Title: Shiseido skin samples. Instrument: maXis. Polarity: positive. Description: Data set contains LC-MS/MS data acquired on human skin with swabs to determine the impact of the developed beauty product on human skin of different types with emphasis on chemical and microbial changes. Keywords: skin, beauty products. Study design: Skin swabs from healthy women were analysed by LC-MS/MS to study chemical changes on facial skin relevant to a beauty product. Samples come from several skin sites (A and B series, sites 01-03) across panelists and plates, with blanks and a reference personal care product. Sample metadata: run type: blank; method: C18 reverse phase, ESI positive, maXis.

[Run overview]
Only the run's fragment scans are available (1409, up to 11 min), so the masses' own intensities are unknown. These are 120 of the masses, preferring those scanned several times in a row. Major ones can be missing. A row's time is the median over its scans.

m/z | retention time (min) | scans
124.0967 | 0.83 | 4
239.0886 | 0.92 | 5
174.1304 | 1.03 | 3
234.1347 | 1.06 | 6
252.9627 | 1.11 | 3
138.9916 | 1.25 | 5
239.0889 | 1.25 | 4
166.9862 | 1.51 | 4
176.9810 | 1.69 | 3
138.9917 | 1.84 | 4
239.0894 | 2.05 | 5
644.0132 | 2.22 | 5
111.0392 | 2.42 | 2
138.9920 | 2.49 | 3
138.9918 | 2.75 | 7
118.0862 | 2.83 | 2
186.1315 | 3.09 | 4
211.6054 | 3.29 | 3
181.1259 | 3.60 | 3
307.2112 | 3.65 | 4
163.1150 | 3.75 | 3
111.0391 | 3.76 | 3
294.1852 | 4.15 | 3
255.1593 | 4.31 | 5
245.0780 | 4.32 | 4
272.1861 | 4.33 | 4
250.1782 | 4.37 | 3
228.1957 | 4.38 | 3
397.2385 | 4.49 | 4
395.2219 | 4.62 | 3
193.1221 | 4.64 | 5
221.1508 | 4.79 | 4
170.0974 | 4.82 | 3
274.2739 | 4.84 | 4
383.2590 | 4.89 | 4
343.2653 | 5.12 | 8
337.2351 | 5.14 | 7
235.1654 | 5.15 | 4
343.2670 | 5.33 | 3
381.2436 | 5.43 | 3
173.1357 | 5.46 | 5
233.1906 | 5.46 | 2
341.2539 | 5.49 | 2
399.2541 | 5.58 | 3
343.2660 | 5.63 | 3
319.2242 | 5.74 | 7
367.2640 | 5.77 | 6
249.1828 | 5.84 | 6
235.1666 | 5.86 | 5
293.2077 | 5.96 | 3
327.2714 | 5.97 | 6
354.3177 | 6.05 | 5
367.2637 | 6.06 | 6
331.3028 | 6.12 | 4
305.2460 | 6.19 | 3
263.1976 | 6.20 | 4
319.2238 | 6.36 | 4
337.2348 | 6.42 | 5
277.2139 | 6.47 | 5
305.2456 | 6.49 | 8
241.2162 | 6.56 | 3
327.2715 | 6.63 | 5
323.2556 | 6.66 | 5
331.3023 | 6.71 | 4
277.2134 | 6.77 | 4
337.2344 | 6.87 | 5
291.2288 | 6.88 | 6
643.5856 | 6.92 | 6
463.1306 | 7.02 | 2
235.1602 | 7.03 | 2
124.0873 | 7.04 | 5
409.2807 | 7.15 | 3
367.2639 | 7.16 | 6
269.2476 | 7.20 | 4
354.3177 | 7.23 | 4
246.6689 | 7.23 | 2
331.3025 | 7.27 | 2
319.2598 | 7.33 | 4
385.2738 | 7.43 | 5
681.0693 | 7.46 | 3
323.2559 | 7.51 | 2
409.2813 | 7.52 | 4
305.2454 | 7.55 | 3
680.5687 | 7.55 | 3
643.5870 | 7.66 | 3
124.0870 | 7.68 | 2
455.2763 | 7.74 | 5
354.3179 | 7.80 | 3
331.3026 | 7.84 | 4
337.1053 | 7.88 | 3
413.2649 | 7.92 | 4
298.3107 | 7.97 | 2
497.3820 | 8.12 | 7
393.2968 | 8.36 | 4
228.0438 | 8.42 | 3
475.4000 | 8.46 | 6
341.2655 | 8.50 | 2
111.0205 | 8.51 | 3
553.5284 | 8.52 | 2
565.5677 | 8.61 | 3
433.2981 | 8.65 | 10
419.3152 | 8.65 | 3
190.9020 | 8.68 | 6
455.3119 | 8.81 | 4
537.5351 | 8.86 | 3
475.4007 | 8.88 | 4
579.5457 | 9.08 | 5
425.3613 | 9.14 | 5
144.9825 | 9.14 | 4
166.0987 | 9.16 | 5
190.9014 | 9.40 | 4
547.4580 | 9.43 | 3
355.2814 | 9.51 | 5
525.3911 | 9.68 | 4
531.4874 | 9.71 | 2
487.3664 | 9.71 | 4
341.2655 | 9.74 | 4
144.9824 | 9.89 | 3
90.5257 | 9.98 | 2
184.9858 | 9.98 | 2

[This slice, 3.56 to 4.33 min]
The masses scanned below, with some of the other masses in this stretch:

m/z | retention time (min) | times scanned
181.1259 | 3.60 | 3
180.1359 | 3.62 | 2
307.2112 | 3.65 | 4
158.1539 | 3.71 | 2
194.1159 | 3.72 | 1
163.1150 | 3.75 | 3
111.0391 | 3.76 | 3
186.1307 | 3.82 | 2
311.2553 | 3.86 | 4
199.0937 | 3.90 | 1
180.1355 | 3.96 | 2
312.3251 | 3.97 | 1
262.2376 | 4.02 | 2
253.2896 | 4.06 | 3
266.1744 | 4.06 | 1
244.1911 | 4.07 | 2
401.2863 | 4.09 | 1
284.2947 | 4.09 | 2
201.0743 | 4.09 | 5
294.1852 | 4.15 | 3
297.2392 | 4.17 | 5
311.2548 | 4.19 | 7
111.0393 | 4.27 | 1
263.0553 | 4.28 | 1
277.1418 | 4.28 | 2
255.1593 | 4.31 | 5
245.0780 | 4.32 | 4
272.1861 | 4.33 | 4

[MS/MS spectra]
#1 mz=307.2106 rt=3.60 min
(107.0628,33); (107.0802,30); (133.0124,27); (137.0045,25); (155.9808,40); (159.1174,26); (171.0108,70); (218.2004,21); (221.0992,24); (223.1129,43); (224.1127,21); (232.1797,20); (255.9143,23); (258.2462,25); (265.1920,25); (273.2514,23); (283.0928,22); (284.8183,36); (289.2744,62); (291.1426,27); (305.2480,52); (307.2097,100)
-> Neutral losses: C2H5NO2 to 232.1797. By mass alone: 107.0802 C3H11N2O2+.

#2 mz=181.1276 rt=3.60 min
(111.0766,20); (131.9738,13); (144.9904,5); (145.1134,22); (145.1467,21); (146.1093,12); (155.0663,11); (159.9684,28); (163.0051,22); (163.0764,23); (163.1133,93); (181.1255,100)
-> Tentative composition C8H21O2S+. A better scan would help confirm this.

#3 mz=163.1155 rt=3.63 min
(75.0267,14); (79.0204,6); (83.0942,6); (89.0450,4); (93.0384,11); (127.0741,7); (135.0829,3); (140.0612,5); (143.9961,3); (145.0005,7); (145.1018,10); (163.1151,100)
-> Neutral losses: C2H4 to 135.0829. Tentative composition C8H19OS+.

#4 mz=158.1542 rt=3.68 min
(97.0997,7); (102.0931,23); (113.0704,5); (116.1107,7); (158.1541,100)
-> Ion C9H20NO+, likely [M+H]+ of C9H19NO; structure open.

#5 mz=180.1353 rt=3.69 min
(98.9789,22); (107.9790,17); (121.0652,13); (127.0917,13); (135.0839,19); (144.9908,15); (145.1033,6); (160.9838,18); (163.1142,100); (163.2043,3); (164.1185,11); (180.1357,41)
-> Composition C9H19NNaO+; not identified further. Another ion of the same compound would help confirm this. Much of the strong signal is not assigned to this ion.

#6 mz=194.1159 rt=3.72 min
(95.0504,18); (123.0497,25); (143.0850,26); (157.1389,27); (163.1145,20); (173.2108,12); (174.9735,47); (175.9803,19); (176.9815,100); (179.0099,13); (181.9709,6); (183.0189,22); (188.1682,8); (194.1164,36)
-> Tentative composition C11H16NO2+. A better scan would help confirm this. Much of the strong signal is not assigned to this ion.

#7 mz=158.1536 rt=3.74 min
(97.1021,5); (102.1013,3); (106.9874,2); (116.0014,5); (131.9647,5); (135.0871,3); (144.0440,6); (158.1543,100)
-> Composition C9H20NO+; not identified further. A better scan would help confirm this.

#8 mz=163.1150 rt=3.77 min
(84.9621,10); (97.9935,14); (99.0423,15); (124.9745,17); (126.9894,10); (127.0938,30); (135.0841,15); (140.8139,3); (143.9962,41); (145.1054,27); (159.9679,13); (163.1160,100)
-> Neutral losses: H2O to 145.1054, C2H4 to 135.0841, 2 H2O to 127.0938.

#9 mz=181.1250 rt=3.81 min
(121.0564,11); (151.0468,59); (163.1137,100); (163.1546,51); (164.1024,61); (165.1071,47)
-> Neutral losses: H2O to 163.1137.

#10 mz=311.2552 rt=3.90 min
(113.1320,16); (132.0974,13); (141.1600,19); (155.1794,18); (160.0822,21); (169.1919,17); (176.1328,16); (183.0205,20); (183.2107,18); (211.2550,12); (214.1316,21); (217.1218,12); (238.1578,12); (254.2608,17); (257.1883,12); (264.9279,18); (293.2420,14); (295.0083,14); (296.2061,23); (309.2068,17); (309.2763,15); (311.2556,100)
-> By mass alone: 155.1794 C11H23+, 113.1320 C8H17+.

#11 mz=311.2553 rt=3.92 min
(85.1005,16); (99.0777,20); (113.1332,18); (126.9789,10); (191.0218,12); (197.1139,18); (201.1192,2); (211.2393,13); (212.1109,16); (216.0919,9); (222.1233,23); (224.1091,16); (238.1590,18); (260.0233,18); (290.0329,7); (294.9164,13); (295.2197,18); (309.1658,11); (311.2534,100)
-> By mass alone: 113.1332 C8H17+, 85.1005 C6H13+.

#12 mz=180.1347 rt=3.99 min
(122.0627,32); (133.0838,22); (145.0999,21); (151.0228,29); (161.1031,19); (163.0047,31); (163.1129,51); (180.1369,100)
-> Tentative composition C9H19NNaO+. Another ion of the same compound would help confirm this. Much of the strong signal is not assigned to this ion.

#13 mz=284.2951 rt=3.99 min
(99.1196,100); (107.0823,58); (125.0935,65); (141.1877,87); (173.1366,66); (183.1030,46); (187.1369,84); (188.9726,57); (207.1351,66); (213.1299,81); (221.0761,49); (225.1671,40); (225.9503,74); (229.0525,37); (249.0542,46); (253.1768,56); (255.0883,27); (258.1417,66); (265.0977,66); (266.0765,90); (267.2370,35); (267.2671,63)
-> Neutral losses: NH3 to 267.2671. Tentative composition C18H38NO+. Much of the strong signal is not assigned to this ion.

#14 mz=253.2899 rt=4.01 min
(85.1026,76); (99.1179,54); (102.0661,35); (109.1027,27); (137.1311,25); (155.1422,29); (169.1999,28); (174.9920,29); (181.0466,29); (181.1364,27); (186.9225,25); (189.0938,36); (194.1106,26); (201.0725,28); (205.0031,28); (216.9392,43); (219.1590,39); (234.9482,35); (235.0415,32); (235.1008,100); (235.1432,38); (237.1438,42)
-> By mass alone: 99.1179 C7H15+, 85.1026 C6H13+.

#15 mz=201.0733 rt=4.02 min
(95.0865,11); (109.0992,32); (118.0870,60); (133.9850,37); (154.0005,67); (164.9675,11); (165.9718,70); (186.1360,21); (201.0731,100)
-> Unknown.

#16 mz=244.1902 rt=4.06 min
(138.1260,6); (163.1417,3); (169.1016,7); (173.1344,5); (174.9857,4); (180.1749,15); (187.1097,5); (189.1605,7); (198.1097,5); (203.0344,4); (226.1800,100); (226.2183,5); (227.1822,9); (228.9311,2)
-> Neutral losses: H2O to 226.1800, CH2O2 + H2O to 180.1749. Ion C13H26NO3+, likely [M+H]+ of C13H25NO3; structure open. A better scan would help confirm this.

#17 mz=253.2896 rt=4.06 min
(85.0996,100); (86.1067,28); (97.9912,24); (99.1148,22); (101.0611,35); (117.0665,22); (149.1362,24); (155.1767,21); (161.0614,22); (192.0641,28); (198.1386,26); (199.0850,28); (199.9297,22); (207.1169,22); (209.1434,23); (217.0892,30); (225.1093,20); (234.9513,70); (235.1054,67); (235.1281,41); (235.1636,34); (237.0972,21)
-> Tentative composition C18H37+. Much of the strong signal is not assigned to this ion.

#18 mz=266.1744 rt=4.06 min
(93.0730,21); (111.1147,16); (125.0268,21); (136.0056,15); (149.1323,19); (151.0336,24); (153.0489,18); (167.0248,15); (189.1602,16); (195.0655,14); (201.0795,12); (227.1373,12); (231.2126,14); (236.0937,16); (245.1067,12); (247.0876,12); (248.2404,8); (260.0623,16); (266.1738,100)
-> Comes out with scan 16, and together they fit one molecule, C13H25NO3, as [M+H]+ there and [M+Na]+ here. The ion is then C13H25NNaO3+.

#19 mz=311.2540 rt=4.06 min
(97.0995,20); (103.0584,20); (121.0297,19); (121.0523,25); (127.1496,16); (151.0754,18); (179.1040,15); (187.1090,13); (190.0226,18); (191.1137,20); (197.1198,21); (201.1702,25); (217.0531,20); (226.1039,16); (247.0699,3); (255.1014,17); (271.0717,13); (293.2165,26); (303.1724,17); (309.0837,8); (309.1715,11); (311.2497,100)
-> By mass alone: 127.1496 C9H19+, 97.0995 C7H13+.

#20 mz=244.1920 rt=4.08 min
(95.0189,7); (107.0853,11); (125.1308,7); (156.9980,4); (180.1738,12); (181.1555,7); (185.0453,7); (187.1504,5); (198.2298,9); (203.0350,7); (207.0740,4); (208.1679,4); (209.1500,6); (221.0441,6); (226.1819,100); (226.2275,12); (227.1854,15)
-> Neutral losses: H2O to 226.1819. Ion C13H26NO3+, likely [M+H]+ of C13H25NO3; structure open. A better scan would help confirm this.

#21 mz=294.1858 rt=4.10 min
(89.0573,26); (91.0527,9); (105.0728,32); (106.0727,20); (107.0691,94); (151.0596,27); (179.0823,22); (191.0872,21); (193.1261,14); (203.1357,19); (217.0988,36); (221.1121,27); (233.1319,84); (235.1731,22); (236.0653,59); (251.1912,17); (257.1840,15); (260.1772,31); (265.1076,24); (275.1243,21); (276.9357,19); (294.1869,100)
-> Tentative composition C20H24NO+. Much of the strong signal is not assigned to this ion.

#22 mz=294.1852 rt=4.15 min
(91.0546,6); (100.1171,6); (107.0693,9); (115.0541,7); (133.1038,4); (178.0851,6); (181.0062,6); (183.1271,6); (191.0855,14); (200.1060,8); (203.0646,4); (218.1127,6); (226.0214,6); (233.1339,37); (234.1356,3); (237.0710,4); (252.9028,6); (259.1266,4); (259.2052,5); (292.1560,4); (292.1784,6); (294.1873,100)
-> Tentatively Amitriptylinoxide, C[N+](C)([O-])CCC=C1c2ccccc2CCc2ccccc21 (C20H23NO, [M+H]+).

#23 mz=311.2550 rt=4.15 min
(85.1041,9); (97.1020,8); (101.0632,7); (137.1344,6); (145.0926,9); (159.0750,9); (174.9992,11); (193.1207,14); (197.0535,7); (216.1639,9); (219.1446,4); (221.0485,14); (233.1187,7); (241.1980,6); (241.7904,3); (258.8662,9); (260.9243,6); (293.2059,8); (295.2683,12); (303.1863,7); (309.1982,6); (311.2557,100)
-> By mass alone: 137.1344 C10H17+, 97.1020 C7H13+.

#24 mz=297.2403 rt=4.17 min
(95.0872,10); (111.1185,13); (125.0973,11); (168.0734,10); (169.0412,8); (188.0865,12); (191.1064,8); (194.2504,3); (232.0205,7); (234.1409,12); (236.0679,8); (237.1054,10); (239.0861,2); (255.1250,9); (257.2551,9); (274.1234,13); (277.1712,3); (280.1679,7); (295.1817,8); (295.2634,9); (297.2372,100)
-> By mass alone: 111.1185 C8H15+, 95.0872 C7H11+.

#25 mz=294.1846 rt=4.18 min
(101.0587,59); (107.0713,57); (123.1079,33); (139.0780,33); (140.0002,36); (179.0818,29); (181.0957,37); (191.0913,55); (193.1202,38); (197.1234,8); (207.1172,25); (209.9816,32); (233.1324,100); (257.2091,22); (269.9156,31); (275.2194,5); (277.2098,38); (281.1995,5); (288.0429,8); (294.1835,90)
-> [M+H]+ of C20H23NO, probably Amitriptylinoxide, C[N+](C)([O-])CCC=C1c2ccccc2CCc2ccccc21. Much of the strong signal is not assigned to this ion.

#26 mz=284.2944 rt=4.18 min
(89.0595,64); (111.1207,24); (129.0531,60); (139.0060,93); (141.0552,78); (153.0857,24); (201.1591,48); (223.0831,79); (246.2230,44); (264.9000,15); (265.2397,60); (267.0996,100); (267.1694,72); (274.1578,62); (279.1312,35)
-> Tentative composition C18H38NO+. Much of the strong signal is not assigned to this ion.

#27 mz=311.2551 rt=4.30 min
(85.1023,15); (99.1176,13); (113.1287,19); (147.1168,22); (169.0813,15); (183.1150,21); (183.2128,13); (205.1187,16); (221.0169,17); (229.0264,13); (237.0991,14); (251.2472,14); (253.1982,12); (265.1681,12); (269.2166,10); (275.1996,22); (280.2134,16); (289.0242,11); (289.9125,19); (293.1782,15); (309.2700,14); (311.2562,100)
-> Neutral losses: CH5N to 280.2134. By mass alone: 99.1176 C7H15+, 85.1023 C6H13+.

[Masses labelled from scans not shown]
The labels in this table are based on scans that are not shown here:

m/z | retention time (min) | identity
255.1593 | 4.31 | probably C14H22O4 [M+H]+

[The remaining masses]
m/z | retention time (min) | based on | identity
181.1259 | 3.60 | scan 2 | tentatively C8H21O2S+
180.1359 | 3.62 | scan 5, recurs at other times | probably C9H19NNaO+ (the spectrum may be mixed) (perhaps background, or a peak's tail)
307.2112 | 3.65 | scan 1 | unknown
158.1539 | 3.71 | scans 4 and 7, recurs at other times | probably C9H19NO [M+H]+ (perhaps background, or a peak's tail)
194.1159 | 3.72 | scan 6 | tentatively C11H16NO2+ (the spectrum may be mixed)
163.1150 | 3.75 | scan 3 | tentatively C8H19OS+
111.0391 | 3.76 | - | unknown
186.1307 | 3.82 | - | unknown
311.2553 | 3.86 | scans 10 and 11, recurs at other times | unknown (perhaps background, or a peak's tail)
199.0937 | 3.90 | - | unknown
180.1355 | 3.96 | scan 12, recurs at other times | tentatively C9H19NNaO+ (the spectrum may be mixed) (perhaps background, or a peak's tail)
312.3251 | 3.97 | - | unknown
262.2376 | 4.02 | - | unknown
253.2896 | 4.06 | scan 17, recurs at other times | tentatively C18H37+ (the spectrum may be mixed) (perhaps background, or a peak's tail)
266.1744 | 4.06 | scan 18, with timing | probably [M+Na]+ of the molecule that gives 244.1911 (C13H25NO3)
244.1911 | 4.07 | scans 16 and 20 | probably C13H25NO3 [M+H]+
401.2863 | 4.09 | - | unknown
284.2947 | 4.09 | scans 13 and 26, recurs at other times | tentatively C18H38NO+ (the spectrum may be mixed) (perhaps background, or a peak's tail)
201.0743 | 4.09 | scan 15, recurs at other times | unknown (perhaps background, or a peak's tail)
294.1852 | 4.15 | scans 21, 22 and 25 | likely Amitriptylinoxide, C20H23NO [M+H]+ (the spectrum may be mixed)
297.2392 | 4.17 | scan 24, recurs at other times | unknown (perhaps background, or a peak's tail)
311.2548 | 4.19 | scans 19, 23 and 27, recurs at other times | unknown (perhaps background, or a peak's tail)
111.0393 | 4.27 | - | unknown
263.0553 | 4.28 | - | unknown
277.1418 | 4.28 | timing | probably [M+Na]+ of the molecule that gives 255.1593 (C14H22O4)
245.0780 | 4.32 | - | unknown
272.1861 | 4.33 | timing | probably [M+NH4]+ of the molecule that gives 255.1593 (C14H22O4)

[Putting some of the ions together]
- At 4.07 min, 2 masses probably come from one molecule, C13H25NO3: 244.1911 [M+H]+ and 266.1744 [M+Na]+.
- At 4.31 min, 3 masses probably come from one molecule, C14H22O4: 255.1593 [M+H]+, 277.1418 [M+Na]+ and 272.1861 [M+NH4]+.